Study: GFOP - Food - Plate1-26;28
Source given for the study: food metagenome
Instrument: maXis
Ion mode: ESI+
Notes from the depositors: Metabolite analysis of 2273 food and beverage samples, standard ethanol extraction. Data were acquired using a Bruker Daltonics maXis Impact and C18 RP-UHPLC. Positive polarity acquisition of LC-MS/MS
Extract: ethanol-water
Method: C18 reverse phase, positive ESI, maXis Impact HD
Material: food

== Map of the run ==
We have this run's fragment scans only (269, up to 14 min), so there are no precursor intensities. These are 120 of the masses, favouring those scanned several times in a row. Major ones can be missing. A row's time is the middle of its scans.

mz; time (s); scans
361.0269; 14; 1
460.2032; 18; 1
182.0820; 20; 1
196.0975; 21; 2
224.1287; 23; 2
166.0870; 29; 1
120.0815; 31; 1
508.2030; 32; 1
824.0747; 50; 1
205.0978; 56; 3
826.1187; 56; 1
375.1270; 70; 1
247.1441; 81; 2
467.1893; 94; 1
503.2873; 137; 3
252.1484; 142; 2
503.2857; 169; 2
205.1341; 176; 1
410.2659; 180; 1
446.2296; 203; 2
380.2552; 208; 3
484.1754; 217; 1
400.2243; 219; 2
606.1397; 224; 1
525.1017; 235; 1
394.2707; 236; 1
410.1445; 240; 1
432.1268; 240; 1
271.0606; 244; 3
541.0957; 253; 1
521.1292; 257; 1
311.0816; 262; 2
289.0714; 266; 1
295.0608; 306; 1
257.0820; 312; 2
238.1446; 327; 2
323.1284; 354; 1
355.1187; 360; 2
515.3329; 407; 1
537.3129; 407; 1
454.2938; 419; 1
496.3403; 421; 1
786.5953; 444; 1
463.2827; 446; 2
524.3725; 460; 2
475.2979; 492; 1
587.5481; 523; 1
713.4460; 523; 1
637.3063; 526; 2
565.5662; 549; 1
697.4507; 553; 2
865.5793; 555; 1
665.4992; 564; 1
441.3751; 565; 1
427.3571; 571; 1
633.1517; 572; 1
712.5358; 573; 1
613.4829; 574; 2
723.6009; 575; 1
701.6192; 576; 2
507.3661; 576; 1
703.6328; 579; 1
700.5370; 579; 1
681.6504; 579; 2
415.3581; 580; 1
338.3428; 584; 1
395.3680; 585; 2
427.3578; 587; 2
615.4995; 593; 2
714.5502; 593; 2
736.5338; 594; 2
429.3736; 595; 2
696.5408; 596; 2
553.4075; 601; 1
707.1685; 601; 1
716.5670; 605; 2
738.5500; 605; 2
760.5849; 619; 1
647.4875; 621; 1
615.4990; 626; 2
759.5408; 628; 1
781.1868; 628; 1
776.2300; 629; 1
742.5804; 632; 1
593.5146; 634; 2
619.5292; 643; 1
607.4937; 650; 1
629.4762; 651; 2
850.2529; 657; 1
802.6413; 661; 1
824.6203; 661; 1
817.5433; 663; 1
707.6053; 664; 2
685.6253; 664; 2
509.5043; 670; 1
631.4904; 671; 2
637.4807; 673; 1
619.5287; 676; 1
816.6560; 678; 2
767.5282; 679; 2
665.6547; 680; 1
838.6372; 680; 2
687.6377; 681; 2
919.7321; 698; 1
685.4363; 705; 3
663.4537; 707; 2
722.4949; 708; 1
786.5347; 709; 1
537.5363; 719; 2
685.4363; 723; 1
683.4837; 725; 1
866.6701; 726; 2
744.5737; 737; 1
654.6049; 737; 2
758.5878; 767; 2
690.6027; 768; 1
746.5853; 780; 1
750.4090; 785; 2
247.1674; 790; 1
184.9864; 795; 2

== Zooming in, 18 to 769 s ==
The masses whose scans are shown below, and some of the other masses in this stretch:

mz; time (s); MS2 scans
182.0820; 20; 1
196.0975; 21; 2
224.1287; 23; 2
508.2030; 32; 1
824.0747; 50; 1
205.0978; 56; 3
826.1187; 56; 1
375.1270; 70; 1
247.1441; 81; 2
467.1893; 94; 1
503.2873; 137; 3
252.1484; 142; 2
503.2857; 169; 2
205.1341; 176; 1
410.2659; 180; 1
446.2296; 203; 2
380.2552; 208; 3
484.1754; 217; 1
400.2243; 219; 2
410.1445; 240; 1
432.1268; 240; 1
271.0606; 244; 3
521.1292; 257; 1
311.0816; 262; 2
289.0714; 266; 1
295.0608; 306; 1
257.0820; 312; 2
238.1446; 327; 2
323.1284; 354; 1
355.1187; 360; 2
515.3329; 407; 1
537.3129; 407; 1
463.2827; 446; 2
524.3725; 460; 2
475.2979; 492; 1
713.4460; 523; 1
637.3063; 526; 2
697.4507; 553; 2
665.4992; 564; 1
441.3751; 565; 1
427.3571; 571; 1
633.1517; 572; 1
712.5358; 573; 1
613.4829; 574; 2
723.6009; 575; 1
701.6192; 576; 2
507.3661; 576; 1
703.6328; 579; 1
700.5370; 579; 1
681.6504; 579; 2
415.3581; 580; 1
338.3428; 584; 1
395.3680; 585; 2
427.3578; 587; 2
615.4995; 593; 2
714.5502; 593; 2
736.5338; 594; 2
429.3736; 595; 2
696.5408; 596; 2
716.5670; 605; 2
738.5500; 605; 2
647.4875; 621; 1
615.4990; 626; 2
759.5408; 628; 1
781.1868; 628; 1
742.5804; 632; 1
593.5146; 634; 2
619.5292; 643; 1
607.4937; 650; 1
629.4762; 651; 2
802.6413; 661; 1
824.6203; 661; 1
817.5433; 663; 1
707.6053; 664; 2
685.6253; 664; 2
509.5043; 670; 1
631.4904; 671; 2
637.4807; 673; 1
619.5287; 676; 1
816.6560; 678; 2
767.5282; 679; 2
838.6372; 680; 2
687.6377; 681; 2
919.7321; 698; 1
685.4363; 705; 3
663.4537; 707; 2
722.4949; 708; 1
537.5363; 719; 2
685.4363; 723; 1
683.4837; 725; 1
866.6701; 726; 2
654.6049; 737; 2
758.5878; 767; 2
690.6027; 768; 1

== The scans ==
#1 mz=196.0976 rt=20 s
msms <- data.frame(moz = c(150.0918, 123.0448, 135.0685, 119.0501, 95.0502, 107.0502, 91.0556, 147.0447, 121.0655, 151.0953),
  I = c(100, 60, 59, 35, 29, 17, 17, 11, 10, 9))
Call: C10H14NO3+; most likely C10H13NO3 as [M+H]+. No structure assigned.
Structure candidates for C10H13NO3 [M+H]+, most likely first: 0.43 N-Methyltyrosine, CNC(Cc1ccc(O)cc1)C(=O)O; 0.57 none of these
Annotated peaks: 91.0556 = C7H7+; 95.0502 = C6H7O+; 107.0502 = C7H7O+ (C3H7NO2 lost); 119.0501 = C8H7O+ (C2H7NO2 lost); 121.0655 = C8H9O+ (C2H5NO2 lost); 123.0448 = C7H7O2+ (C3H7NO lost); 135.0685 = C8H9NO+•; 147.0447 = C9H7O2+; 150.0918 = C9H12NO+ (CH2O2 lost)

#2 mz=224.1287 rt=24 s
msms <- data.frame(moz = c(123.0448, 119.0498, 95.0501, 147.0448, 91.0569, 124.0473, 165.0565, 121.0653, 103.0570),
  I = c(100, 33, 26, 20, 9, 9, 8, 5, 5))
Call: Likely tyrosine betaine, C[N+](C)(C)C(Cc1ccc(O)cc1)C(=O)O (C12H18NO3, [M]+).
Structure candidates for C12H18NO3 [M]+, most likely first: 0.72 tyrosine betaine, C[N+](C)(C)C(Cc1ccc(O)cc1)C(=O)O; 0.28 none of these
Annotated peaks: 95.0501 = C6H7O+ from *c1ccc(O)cc1; 119.0498 = C8H7O+; 121.0653 = C8H9O+; 123.0448 = C7H7O2+; 147.0448 = C9H7O2+

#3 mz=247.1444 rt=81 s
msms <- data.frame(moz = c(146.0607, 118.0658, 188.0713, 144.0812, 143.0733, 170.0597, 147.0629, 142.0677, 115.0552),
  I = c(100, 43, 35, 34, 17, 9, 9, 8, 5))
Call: Ion formula C14H19N2O2+; adduct and structure open. Class: Carboxylic acids and derivatives.
Annotated peaks: 115.0552 = C9H7+; 118.0658 = C8H8N+; 143.0733 = C10H9N+•; 144.0812 = C10H10N+; 146.0607 = C9H8NO+; 188.0713 = C11H10NO2+ (C3H9N lost)

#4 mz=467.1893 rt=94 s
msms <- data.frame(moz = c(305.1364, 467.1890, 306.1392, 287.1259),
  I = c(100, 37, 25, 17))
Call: C21H32NaO10+; most likely C21H32O10 as [M+Na]+. No structure assigned.
Annotated peaks: 287.1259 = C15H20NaO4+; 305.1364 = C15H22NaO5+; 467.1890 = C21H32NaO10+ precursor

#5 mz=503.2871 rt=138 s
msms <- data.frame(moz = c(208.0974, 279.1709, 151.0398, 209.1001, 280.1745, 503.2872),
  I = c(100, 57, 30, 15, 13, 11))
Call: C26H39N4O6+; most likely C26H38N4O6 as [M+H]+. No structure assigned.
Structure candidates for C26H38N4O6 [M+H]+, most likely first: 0.18 COc1cc(C(=O)NCCCNCCCCNCCCNC(=O)c2ccc(O)c(OC)c2)ccc1O; 0.17 O=C(Cc1ccc(O)c(O)c1)NCCCNCCCCNCCCNC(=O)Cc1ccc(O)c(O)c1; 0.03 COc1ccc(O)c(C(=O)NCCCNCCCCNCCCNC(=O)c2cc(OC)ccc2O)c1 (in silico); 0.62 none of these
Annotated peaks: 151.0398 = C8H7O3+; 208.0974 = C11H14NO3+; 279.1709 = C15H23N2O3+; 503.2872 = C26H39N4O6+ precursor

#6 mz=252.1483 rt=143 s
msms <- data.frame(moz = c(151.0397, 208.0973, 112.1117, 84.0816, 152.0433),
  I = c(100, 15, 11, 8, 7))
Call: Low-mass fragments fit 112.1117 C7H14N+, 84.0816 C5H10N+.

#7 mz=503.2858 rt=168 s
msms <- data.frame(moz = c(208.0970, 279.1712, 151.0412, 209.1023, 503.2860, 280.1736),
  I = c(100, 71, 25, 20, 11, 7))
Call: C26H39N4O6+; most likely C26H38N4O6 as [M+H]+. No structure assigned.
Structure candidates for C26H38N4O6 [M+H]+, most likely first: 0.15 COc1cc(C(=O)NCCCNCCCCNCCCNC(=O)c2ccc(O)c(OC)c2)ccc1O; 0.15 O=C(Cc1ccc(O)c(O)c1)NCCCNCCCCNCCCNC(=O)Cc1ccc(O)c(O)c1; 0.03 COc1ccc(O)c(C(=O)NCCCNCCCCNCCCNC(=O)c2cc(OC)ccc2O)c1 (in silico); 0.67 none of these
Annotated peaks: 208.0970 = C11H14NO3+; 279.1712 = C15H23N2O3+; 503.2860 = C26H39N4O6+ precursor

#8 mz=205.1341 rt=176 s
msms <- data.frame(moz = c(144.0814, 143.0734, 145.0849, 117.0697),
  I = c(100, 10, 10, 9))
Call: C12H17N2O+; most likely C12H16N2O as [M+H]+. No structure assigned. Class: Indoles and derivatives.
Structure candidates for C12H16N2O [M+H]+, most likely first: 0.29 Dimethyltryptamine-N-oxide, C[N+](C)([O-])CCc1c[nH]c2ccccc12; 0.71 none of these
Annotated peaks: 117.0697 = C9H9+ (C3H8N2O lost); 143.0734 = C10H9N+•; 144.0814 = C10H10N+ (C2H7NO lost)

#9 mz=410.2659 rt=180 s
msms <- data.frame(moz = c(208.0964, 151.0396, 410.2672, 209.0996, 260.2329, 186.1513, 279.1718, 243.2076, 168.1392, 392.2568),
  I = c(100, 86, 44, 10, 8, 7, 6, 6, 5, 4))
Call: C21H36N3O5+; most likely C21H35N3O5 as [M+H]+. No structure assigned.

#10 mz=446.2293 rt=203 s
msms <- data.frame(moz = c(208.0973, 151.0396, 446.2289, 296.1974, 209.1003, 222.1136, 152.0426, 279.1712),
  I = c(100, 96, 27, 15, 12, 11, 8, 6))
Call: C23H32N3O6+; most likely C23H31N3O6 as [M+H]+. No structure assigned.
Structure candidates for C23H31N3O6 [M+H]+, most likely first: 0.14 COc1cc(C(=O)NCCCCNCCCNC(=O)c2ccc(O)c(OC)c2)ccc1O (in silico); 0.11 O=C(Cc1ccc(O)c(O)c1)NCCCCNCCCNC(=O)Cc1ccc(O)c(O)c1; 0.04 COc1cccc(C(=O)NCCCCNCCCNC(=O)c2cccc(OC)c2O)c1O (in silico); 0.71 none of these
Annotated peaks: 151.0396 = C8H7O3+; 208.0973 = C11H14NO3+; 222.1136 = C12H16NO3+; 279.1712 = C15H23N2O3+; 296.1974 = C15H26N3O3+; 446.2289 = C23H32N3O6+ precursor

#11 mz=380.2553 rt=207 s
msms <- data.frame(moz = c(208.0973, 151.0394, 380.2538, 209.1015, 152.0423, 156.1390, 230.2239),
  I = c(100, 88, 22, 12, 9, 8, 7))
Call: Ion formula probably C20H34N3O4+.
Annotated peaks: 151.0394 = C8H7O3+; 156.1390 = C9H18NO+; 208.0973 = C11H14NO3+; 230.2239 = C12H28N3O+; 380.2538 = C20H34N3O4+ precursor

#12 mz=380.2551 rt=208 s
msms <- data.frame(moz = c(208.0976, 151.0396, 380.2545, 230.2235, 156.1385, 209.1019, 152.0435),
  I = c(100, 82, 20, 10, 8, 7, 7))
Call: Ion formula probably C20H34N3O4+.
Annotated peaks: 151.0396 = C8H7O3+; 156.1385 = C9H18NO+; 208.0976 = C11H14NO3+; 230.2235 = C12H28N3O+; 380.2545 = C20H34N3O4+ precursor

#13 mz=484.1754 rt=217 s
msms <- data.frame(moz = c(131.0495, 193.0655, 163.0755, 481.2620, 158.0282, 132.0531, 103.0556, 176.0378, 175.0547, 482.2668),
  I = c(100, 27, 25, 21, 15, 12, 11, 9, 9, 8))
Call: Ion formula probably C21H30N3O8S+. This ion alone may not settle the call.
Annotated peaks: 103.0556 = C8H7+; 131.0495 = C9H7O+; 158.0282 = C6H8NO2S+; 163.0755 = C10H11O2+; 176.0378 = C6H10NO3S+

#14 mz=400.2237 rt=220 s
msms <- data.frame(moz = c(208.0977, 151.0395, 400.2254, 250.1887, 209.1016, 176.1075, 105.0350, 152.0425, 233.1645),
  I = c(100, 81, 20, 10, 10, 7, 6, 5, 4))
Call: C22H30N3O4+; most likely C22H29N3O4 as [M+H]+. No structure assigned.
Annotated peaks: 151.0395 = C8H7O3+; 176.1075 = C11H14NO+; 208.0977 = C11H14NO3+; 233.1645 = C14H21N2O+; 400.2254 = C22H30N3O4+ precursor

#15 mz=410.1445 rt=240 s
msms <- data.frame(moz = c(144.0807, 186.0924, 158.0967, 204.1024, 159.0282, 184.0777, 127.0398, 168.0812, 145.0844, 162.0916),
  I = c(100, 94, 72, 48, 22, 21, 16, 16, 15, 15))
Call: C19H24NO9+; most likely C19H23NO9 as [M+H]+. No structure assigned.
Annotated peaks: 127.0398 = C6H7O3+; 144.0807 = C10H10N+; 158.0967 = C11H12N+; 162.0916 = C10H12NO+; 168.0812 = C12H10N+; 186.0924 = C12H12NO+; 204.1024 = C12H14NO2+

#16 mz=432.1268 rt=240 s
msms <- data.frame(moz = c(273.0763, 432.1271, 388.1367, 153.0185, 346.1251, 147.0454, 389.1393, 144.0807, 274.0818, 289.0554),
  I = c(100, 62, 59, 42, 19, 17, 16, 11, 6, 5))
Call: Elutes with scan 15, and together they fit one molecule, C19H23NO9, as [M+H]+ there and [M+Na]+ here. The ion is then C19H23NNaO9+.
Annotated peaks: 144.0807 = C10H10N+; 147.0454 = C9H7O2+; 153.0185 = C7H5O4+; 273.0763 = C15H13O5+; 388.1367 = C18H23NNaO7+ (CO2 lost); 432.1271 = C19H23NNaO9+ precursor

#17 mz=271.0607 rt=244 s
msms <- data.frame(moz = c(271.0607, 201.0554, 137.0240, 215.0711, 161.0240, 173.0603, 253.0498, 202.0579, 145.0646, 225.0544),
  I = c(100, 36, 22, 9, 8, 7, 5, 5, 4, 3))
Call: Ion formula C15H11O5+; adduct and structure open.
Annotated peaks: 137.0240 = C7H5O3+; 161.0240 = C9H5O3+; 173.0603 = C11H9O2+ (C4H2O3 lost); 201.0554 = C12H9O3+ (C3H2O2 lost); 215.0711 = C13H11O3+ (C2O2 lost); 225.0544 = C14H9O3+ (CH2O2 lost); 253.0498 = C15H9O4+ (H2O lost); 271.0607 = C15H11O5+ precursor

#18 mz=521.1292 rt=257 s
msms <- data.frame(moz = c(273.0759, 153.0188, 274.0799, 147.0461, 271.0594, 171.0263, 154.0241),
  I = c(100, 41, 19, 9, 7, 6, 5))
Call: Ion formula C24H25O13+; adduct and structure open. Class: Flavonoids.
Annotated peaks: 153.0188 = C7H5O4+; 273.0759 = C15H13O5+

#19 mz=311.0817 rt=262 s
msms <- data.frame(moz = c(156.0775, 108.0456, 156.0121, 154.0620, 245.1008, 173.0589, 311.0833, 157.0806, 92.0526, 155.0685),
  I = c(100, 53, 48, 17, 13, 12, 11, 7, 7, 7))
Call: Likely Sulfadimethoxine, COc1cc(NS(=O)(=O)c2ccc(N)cc2)nc(OC)n1 (C12H14N4O4S, [M+H]+). Class: Benzene and substituted derivatives.
Structure candidates for C12H14N4O4S [M+H]+, most likely first: 0.79 Sulfadimethoxine, COc1cc(NS(=O)(=O)c2ccc(N)cc2)nc(OC)n1; 0.09 sulphamoprine, COc1cc(OC)nc(NS(=O)(=O)c2ccc(N)cc2)n1; 0.05 Sulfadoxine, COc1ncnc(NS(=O)(=O)c2ccc(N)cc2)c1OC; 0.07 none of these
Annotated peaks: 92.0526 = C3H10NS+; 108.0456 = C6H6NO+; 154.0620 = C6H8N3O2+ from *Nc1cc(OC)nc(OC)n1; 156.0121 = C6H6NO2S+ from *S(=O)(=O)c1ccc(N)cc1; 156.0775 = C6H10N3O2+ from *Nc1cc(OC)nc(OC)n1; 173.0589 = C9H7N3O+•; 311.0833 = C12H15N4O4S+ precursor

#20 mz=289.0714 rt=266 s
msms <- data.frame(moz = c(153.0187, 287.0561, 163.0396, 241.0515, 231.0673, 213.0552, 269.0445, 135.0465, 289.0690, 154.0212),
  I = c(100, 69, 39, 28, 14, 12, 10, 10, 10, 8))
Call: C15H13O6+; most likely C15H12O6 as [M+H]+. No structure assigned.
Structure candidates for C15H12O6 [M+H]+, most likely first: 0.48 Eriodictyol, O=C1CC(c2ccc(O)c(O)c2)Oc2cc(O)cc(O)c21; 0.06 Okanin, O=C(C=Cc1ccc(O)c(O)c1)c1ccc(O)c(O)c1O; 0.04 O=C1c2cc(O)cc(O)c2OCC1c1ccc(O)c(O)c1; 0.03 2',3,4,4',6'-pentahydroxychalcone, O=C(C=Cc1ccc(O)c(O)c1)c1c(O)cc(O)cc1O; 0.39 none of these
Annotated peaks: 153.0187 = C7H5O4+; 163.0396 = C9H7O3+; 213.0552 = C13H9O3+ (C2H4O3 lost); 231.0673 = C13H11O4+ (C2H2O2 lost); 241.0515 = C14H9O4+ (CH4O2 lost); 289.0690 = C15H13O6+ precursor

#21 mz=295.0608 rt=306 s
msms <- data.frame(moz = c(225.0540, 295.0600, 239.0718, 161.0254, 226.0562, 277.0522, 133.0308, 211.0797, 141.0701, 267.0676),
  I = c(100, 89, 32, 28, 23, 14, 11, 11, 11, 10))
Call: C17H11O5+; most likely C17H10O5 as [M+H]+. No structure assigned.

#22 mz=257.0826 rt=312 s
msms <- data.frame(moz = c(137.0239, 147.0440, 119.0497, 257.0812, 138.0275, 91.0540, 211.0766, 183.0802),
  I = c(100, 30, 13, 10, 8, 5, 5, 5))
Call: [M+H]+ of C15H12O4; probably isoliquiritigenin, O=C(C=Cc1ccc(O)cc1)c1ccc(O)cc1O or a near isomer. Class: Linear 1,3-diarylpropanoids.
Structure candidates for C15H12O4 [M+H]+, most likely first: 0.21 isoliquiritigenin, O=C(C=Cc1ccc(O)cc1)c1ccc(O)cc1O; 0.12 Liquiritigenin, O=C1CC(c2ccc(O)cc2)Oc2cc(O)ccc21; 0.67 none of these
Annotated peaks: 91.0540 = C7H7+; 119.0497 = C8H7O+; 137.0239 = C7H5O3+; 147.0440 = C9H7O2+; 183.0802 = C13H11O+ (C2H2O3 lost); 211.0766 = C14H11O2+ (CH2O2 lost); 257.0812 = C15H13O4+ precursor

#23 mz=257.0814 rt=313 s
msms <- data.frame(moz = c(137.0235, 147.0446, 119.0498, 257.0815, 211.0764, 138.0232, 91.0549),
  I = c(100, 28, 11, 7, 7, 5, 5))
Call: C15H12O4, seen as [M+H]+. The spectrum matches isoliquiritigenin, c1(C(=O)C=Cc2ccc(O)cc2)ccc(O)cc1O (MSI level 2). Could also be Liquiritigenin (O=C1CC(c2ccc(O)cc2)Oc2cc(O)ccc21). Class: Linear 1,3-diarylpropanoids.
Annotated peaks: 91.0549 = C7H7+; 119.0498 = C8H7O+; 137.0235 = C7H5O3+; 147.0446 = C9H7O2+; 211.0764 = C14H11O2+ (CH2O2 lost); 257.0815 = C15H13O4+ precursor

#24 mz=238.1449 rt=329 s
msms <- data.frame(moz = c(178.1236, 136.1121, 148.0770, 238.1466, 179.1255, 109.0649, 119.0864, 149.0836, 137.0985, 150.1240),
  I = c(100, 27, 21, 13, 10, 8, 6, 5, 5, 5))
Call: C13H20NO3+; most likely C13H19NO3 as [M+H]+. No structure assigned.
Annotated peaks: 109.0649 = C7H9O+; 119.0864 = C9H11+; 136.1121 = C9H14N+; 148.0770 = C9H10NO+ (C4H10O2 lost); 178.1236 = C11H16NO+ (C2H4O2 lost); 238.1466 = C13H20NO3+ precursor

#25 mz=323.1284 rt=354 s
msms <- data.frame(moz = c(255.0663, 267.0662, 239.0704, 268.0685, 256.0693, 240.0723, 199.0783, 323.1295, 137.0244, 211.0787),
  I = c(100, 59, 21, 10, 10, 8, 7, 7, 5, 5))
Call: [M+H]+, C20H18O4, CC(C)=CCc1cc(-c2coc3cc(O)ccc3c2=O)ccc1O, neobavaisoflavone [level 2].
Annotated peaks: 137.0244 = C7H5O3+; 239.0704 = C15H11O3+ (C5H8O lost); 255.0663 = C15H11O4+ from *c1cc(-c2coc3cc(O)ccc3c2=O)ccc1O; 267.0662 = C16H11O4+ from *Cc1cc(-c2coc3cc(O)ccc3c2=O)ccc1O; 323.1295 = C20H19O4+ precursor

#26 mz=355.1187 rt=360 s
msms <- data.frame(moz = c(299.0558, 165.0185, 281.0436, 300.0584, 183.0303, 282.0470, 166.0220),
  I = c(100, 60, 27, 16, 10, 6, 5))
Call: C20H19O6+; most likely C20H18O6 as [M+H]+. No structure assigned. Class: Isoflavonoids.
Structure candidates for C20H18O6 [M+H]+, most likely first: 0.35 Luteone, CC(C)=CCc1c(O)cc2occ(-c3ccc(O)cc3O)c(=O)c2c1O; 0.04 Artocarpesin, CC(C)=CCc1c(O)cc2oc(-c3ccc(O)cc3O)cc(=O)c2c1O; 0.61 none of these
Annotated peaks: 165.0185 = C8H5O4+; 183.0303 = C8H7O5+; 299.0558 = C16H11O6+ (C4H8 lost)

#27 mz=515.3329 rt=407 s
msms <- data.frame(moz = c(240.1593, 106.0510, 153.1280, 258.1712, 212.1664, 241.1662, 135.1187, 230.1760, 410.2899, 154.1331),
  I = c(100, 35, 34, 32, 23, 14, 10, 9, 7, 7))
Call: Ion formula C26H47N2O8+; adduct and structure open. Class: Macrolides and analogues.
Annotated peaks: 106.0510 = C3H8NO3+; 153.1280 = C10H17O+; 212.1664 = C12H22NO2+; 230.1760 = C12H24NO3+; 240.1593 = C13H22NO3+; 258.1712 = C13H24NO4+

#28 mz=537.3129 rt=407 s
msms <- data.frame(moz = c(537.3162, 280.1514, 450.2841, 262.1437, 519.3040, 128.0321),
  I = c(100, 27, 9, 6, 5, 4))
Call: Ion formula C26H46N2NaO8+; adduct and structure open. Class: Macrolides and analogues.
Annotated peaks: 128.0321 = C3H7NNaO3+; 450.2841 = C23H41NNaO6+ (C3H5NO2 lost); 519.3040 = C26H44N2NaO7+ (H2O lost); 537.3162 = C26H46N2NaO8+ precursor

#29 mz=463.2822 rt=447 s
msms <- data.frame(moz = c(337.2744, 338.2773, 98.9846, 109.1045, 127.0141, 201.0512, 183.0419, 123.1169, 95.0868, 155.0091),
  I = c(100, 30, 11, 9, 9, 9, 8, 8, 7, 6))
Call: [M+H]+ of C23H43O7P; a weak lead is CCCCCC=CCC=CCCCCCCCC(=O)OCC(O)COP(=O)(O)OCC or something close to it.
Structure candidates for C23H43O7P [M+H]+, most likely first: 0.41 CCCCCC=CCC=CCCCCCCCC(=O)OCC(O)COP(=O)(O)OCC; 0.05 CCCCCC=CCC=CCCCCCCCC(=O)OC(CO)COP(=O)(O)OCC (in silico); 0.54 none of these
Annotated peaks: 95.0868 = C7H11+; 98.9846 = H4O4P+; 123.1169 = C9H15+; 183.0419 = C5H12O5P+; 337.2744 = C21H37O3+

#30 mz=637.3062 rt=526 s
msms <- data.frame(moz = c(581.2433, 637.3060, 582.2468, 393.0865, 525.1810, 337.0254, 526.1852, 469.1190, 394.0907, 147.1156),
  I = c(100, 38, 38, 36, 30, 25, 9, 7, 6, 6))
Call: Ion formula probably C33H51O8P2+.
Structure candidates for C33H50O8P2 [M+H]+, most likely first: 0.47 CC(C)(C)c1ccc(OP2(=O)OCC3(CO2)COP(=O)(Oc2ccc(C(C)(C)C)cc2C(C)(C)C)OC3)c(C(C)(C)C)c1; 0.53 none of these
Annotated peaks: 337.0254 = C11H15O8P2+; 393.0865 = C15H23O8P2+; 469.1190 = C21H27O8P2+; 525.1810 = C25H35O8P2+; 581.2433 = C29H43O8P2+ (C4H8 lost); 637.3060 = C33H51O8P2+ precursor

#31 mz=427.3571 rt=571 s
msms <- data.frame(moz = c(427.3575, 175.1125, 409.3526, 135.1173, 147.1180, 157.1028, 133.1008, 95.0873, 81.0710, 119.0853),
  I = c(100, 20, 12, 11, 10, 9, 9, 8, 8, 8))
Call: C29H47O2+; most likely C29H46O2 as [M+H]+. No structure assigned. Class: Steroids and steroid derivatives.
Structure candidates for C29H46O2 [M+H]+, most likely first: 0.10 7-Oxostigmasterol, CCC(C=CC(C)C1CCC2C3C(=O)C=C4CC(O)CCC4(C)C3CCC12C)C(C)C; 0.07 CCC(C)=C(C)CCC(C)C1CCC2C3C(=O)C=C4CC(O)CCC4(C)C3CCC12C; 0.06 C=C(C)C(CC)CCC(C)C1CCC2C3C(=O)C=C4CC(O)CCC4(C)C3CCC12C; 0.04 CC(CCC(C)C1CCC2C3C(=O)C=C4CC(O)CCC4(C)C3CCC12C)C1CC1C; 0.73 none of these
Annotated peaks: 81.0710 = C6H9+; 119.0853 = C9H11+; 133.1008 = C10H13+; 135.1173 = C10H15+; 147.1180 = C11H15+; 157.1028 = C12H13+; 175.1125 = C12H15O+; 427.3575 = C29H47O2+ precursor

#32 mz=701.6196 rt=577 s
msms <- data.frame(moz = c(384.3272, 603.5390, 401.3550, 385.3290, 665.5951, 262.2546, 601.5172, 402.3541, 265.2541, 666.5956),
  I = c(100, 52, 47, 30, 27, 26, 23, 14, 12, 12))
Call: Ion formula probably C44H81N2O4+.
Structure candidates for C44H80N2O4 [M+H]+, most likely first: 0.14 CCCCCCC(O)CCCCCCCCCCC(=O)NCc1cccc(CNC(=O)CCCCCCCCCCC(O)CCCCCC)c1; 0.09 CCCCCCC(O)CCCCCCCCCCC(=O)NCc1ccc(CNC(=O)CCCCCCCCCCC(O)CCCCCC)cc1; 0.04 CCCC(O)CCCCCCCCCCCCCC(=O)NCc1cccc(CNC(=O)CCCCCCCCCCCCCC(O)CCC)c1; 0.03 CCC(O)CCCCCCCCCCCCCCC(=O)NCc1cccc(CNC(=O)CCCCCCCCCCCCCCC(O)CC)c1; 0.03 CCCC(O)CCCCCCCCCCCCCC(=O)NCc1ccc(CNC(=O)CCCCCCCCCCCCCC(O)CCC)cc1; 0.67 none of these
Annotated peaks: 262.2546 = C18H32N+; 265.2541 = C18H33O+; 384.3272 = C26H42NO+; 401.3550 = C26H45N2O+; 603.5390 = C39H71O4+ (C5H10N2 lost)

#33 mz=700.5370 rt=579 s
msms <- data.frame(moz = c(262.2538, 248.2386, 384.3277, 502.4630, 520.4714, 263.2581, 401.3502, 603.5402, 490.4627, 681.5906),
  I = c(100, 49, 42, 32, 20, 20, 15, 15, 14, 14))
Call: [M+H]+ of HexCer 33:2;O3, C39H73NO9.
Annotated peaks: 248.2386 = C17H30N+; 262.2538 = C18H32N+; 384.3277 = C26H42NO+; 490.4627 = C32H60NO2+; 502.4630 = C33H60NO2+

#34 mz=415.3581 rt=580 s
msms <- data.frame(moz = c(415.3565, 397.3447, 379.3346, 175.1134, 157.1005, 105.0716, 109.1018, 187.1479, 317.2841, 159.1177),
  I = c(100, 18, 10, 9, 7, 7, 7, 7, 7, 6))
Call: Ion formula C28H47O2+; adduct and structure open.

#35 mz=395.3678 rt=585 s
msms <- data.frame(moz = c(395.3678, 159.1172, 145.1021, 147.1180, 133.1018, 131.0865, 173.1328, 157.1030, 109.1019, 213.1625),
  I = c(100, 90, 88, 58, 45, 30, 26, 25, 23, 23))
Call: Ion formula probably C29H47+. Class: Steroids and steroid derivatives.
Structure candidates, most likely first: 0.19 Ikshusterol, CCC(CCC(C)C1CCC2C3C(O)C=C4CC(O)CCC4(C)C3CCC12C)C(C)C as [M+H-2H2O]+; 0.04 Stigmast-4-ene-3,6-diol, CCC(CCC(C)C1CCC2C3CC(O)C4=CC(O)CCC4(C)C3CCC12C)C(C)C as [M+H-2H2O]+; 0.04 CCC(CCC(C)C1CCC2C3C=CC4=CC=CCC4(C)C3CCC12C)C(C)C as [M+H]+; 0.73 none of these
Annotated peaks: 109.1019 = C8H13+; 131.0865 = C10H11+; 133.1018 = C10H13+; 145.1021 = C11H13+; 147.1180 = C11H15+; 159.1172 = C12H15+; 173.1328 = C13H17+; 395.3678 = C29H47+ precursor

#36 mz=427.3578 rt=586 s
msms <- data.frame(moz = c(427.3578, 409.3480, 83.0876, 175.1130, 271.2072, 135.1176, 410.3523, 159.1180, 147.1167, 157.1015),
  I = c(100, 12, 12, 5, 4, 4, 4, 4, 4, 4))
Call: Ion formula C29H47O2+; adduct and structure open.
Annotated peaks: 135.1176 = C10H15+; 147.1167 = C11H15+; 157.1015 = C12H13+; 159.1180 = C12H15+; 175.1130 = C12H15O+; 271.2072 = C19H27O+; 409.3480 = C29H45O+ (H2O lost); 427.3578 = C29H47O2+ precursor

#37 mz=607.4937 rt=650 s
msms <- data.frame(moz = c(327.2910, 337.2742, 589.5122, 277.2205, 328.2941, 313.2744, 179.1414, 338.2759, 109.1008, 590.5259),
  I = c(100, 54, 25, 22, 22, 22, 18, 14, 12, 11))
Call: Ion formula probably C37H67O6+.
Annotated peaks: 109.1008 = C8H13+; 313.2744 = C19H37O3+; 327.2910 = C20H39O3+; 337.2742 = C21H37O3+

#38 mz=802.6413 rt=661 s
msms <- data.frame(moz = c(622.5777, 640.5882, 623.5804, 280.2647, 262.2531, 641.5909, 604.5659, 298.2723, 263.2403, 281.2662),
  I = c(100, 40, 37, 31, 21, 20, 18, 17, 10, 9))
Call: Tentatively the lipid HexCer 39:1;O4 (C45H87NO10, [M+H]+).
Annotated peaks: 262.2531 = C18H32N+; 280.2647 = C18H34NO+; 604.5659 = C39H74NO3+; 622.5777 = C39H76NO4+; 640.5882 = C39H78NO5+

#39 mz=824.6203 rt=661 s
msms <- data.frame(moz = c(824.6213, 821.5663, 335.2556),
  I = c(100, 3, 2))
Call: Appears at about the same time as scan 38, and the two masses fit one molecule, C45H87NO10, as [M+H]+ there and [M+Na]+ here. So this ion is probably C45H87NNaO10+.

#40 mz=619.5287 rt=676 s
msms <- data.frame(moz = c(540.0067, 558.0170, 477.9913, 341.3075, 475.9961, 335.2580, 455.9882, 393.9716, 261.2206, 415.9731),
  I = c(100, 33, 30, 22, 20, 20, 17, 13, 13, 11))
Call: Ion formula C39H71O5+; adduct and structure open. Some main peaks are unassigned, so the spectrum may be mixed.

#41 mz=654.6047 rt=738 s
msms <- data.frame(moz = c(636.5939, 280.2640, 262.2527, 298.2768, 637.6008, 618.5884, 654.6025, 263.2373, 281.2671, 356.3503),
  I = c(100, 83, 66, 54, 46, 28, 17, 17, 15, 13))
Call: C40H80NO5+; most likely C40H79NO5 as [M+H]+. No structure assigned. Class: Sphingolipids.
Annotated peaks: 262.2527 = C18H32N+; 263.2373 = C18H31O+; 280.2640 = C18H34NO+; 298.2768 = C18H36NO2+; 636.5939 = C40H78NO4+ (H2O lost); 654.6025 = C40H80NO5+ precursor

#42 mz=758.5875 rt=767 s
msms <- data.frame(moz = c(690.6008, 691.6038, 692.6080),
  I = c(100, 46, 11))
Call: Formula candidates: C45H80N3O4S+, score 0.14.

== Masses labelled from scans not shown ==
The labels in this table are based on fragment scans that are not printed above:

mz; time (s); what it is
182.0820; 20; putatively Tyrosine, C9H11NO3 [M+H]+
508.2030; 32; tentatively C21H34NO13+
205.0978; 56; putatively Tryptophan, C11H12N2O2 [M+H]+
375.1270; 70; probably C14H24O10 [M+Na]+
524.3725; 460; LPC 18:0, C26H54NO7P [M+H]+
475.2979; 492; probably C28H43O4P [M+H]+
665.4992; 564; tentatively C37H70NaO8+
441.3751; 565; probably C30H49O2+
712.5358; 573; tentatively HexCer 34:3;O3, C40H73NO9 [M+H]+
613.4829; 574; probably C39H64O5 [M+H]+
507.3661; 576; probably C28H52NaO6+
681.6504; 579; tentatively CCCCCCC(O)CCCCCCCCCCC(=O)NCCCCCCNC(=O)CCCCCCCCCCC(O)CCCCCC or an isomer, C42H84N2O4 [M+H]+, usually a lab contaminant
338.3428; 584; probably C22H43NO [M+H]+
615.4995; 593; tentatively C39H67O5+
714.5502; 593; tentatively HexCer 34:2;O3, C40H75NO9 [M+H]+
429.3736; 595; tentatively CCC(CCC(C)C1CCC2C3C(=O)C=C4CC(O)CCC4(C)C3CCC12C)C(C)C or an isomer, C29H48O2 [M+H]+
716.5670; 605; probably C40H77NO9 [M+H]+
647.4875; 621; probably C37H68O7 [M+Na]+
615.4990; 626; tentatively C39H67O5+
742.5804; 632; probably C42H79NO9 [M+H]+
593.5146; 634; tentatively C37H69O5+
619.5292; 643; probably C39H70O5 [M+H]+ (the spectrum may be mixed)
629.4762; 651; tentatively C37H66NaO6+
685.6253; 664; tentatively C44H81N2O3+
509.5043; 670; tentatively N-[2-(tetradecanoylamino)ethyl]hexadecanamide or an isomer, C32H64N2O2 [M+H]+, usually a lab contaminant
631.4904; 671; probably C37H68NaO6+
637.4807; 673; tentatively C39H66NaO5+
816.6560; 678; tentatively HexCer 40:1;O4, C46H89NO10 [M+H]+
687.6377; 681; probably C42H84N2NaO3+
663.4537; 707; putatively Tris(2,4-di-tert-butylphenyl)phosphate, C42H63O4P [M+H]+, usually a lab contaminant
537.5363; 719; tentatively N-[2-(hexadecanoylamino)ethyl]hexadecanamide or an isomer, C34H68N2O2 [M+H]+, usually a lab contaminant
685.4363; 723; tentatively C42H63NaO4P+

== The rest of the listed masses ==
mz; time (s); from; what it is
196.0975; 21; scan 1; probably C10H13NO3 [M+H]+
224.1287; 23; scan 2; likely tyrosine betaine, C12H18NO3 [M]+
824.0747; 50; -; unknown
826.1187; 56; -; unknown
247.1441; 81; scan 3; C14H19N2O2+
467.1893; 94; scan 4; probably C21H32O10 [M+Na]+
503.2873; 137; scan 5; probably C26H38N4O6 [M+H]+
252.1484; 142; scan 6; unknown
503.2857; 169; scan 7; probably C26H38N4O6 [M+H]+
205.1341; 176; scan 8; probably C12H16N2O [M+H]+
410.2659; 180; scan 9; probably C21H35N3O5 [M+H]+
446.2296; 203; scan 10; probably C23H31N3O6 [M+H]+
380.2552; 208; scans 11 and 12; tentatively C20H34N3O4+
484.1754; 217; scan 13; tentatively C21H30N3O8S+
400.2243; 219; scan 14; probably C22H29N3O4 [M+H]+
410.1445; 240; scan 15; probably C19H23NO9 [M+H]+
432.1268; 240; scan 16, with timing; probably [M+Na]+ of the molecule that gives 410.1445 (C19H23NO9)
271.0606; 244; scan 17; C15H11O5+
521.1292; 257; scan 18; C24H25O13+
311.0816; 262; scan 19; likely Sulfadimethoxine, C12H14N4O4S [M+H]+, often an added standard
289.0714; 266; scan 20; probably C15H12O6 [M+H]+
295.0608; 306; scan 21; probably C17H10O5 [M+H]+
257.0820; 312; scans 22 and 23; likely isoliquiritigenin or an isomer, C15H12O4 [M+H]+
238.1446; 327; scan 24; probably C13H19NO3 [M+H]+
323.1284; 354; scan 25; putatively neobavaisoflavone, C20H18O4 [M+H]+
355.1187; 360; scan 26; probably C20H18O6 [M+H]+
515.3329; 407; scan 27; C26H47N2O8+
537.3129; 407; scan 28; C26H46N2NaO8+
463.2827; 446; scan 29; tentatively CCCCCC=CCC=CCCCCCCCC(=O)OCC(O)COP(=O)(O)OCC or an isomer, C23H43O7P [M+H]+
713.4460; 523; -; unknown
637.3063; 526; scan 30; tentatively C33H51O8P2+
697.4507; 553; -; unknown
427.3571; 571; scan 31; probably C29H46O2 [M+H]+
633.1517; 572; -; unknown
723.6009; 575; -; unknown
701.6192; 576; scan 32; tentatively C44H81N2O4+
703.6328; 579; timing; probably [M+Na]+ of the molecule that gives 681.6504 (C42H84N2O4), usually a lab contaminant
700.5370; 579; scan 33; HexCer 33:2;O3, C39H73NO9 [M+H]+
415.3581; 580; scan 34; probably C28H47O2+
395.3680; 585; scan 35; tentatively C29H47+
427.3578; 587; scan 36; C29H47O2+
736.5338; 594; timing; probably [M+Na]+ of the molecule that gives 714.5502 (tentatively HexCer 34:2;O3)
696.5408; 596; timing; probably [M+H-H2O]+ of the molecule that gives 714.5502 (tentatively HexCer 34:2;O3)
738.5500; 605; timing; probably [M+Na]+ of the molecule that gives 716.5670 (C40H77NO9)
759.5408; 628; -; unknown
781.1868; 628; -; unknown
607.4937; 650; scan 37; tentatively C37H67O6+
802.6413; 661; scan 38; tentatively HexCer 39:1;O4, C45H87NO10 [M+H]+
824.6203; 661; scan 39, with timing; probably [M+Na]+ of the molecule that gives 802.6413 (tentatively HexCer 39:1;O4)
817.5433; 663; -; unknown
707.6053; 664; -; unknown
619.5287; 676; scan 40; probably C39H71O5+ (the spectrum may be mixed)
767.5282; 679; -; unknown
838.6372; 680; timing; probably [M+Na]+ of the molecule that gives 816.6560 (tentatively HexCer 40:1;O4)
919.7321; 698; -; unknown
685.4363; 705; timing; probably [M+Na]+ of the molecule that gives 663.4537 (putatively Tris(2,4-di-tert-butylphenyl)phosphate), usually a lab contaminant
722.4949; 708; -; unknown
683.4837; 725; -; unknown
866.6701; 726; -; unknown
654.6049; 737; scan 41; probably C40H79NO5 [M+H]+
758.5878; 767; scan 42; unknown
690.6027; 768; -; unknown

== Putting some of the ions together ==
- At 240 s, 2 masses probably come from one molecule, C19H23NO9: 410.1445 [M+H]+ and 432.1268 [M+Na]+.
- At 579 s, 2 masses probably come from one molecule, tentatively CCCCCCC(O)CCCCCCCCCCC(=O)NCCCCCCNC(=O)CCCCCCCCCCC(O)CCCCCC or an isomer (C42H84N2O4), usually a lab contaminant: 681.6504 [M+H]+ and 703.6328 [M+Na]+.
- At 593 s, 3 masses probably come from one molecule, tentatively HexCer 34:2;O3 (C40H75NO9): 714.5502 [M+H]+, 736.5338 [M+Na]+ and 696.5408 [M+H-H2O]+.
- At 605 s, 2 masses probably come from one molecule, C40H77NO9: 716.5670 [M+H]+ and 738.5500 [M+Na]+.
- At 661 s, 2 masses probably come from one molecule, tentatively HexCer 39:1;O4 (C45H87NO10): 802.6413 [M+H]+ and 824.6203 [M+Na]+.
- At 678 s, 2 masses probably come from one molecule, tentatively HexCer 40:1;O4 (C46H89NO10): 816.6560 [M+H]+ and 838.6372 [M+Na]+.
- At 707 s, 2 masses probably come from one molecule, putatively Tris(2,4-di-tert-butylphenyl)phosphate (C42H63O4P), usually a lab contaminant: 663.4537 [M+H]+ and 685.4363 [M+Na]+.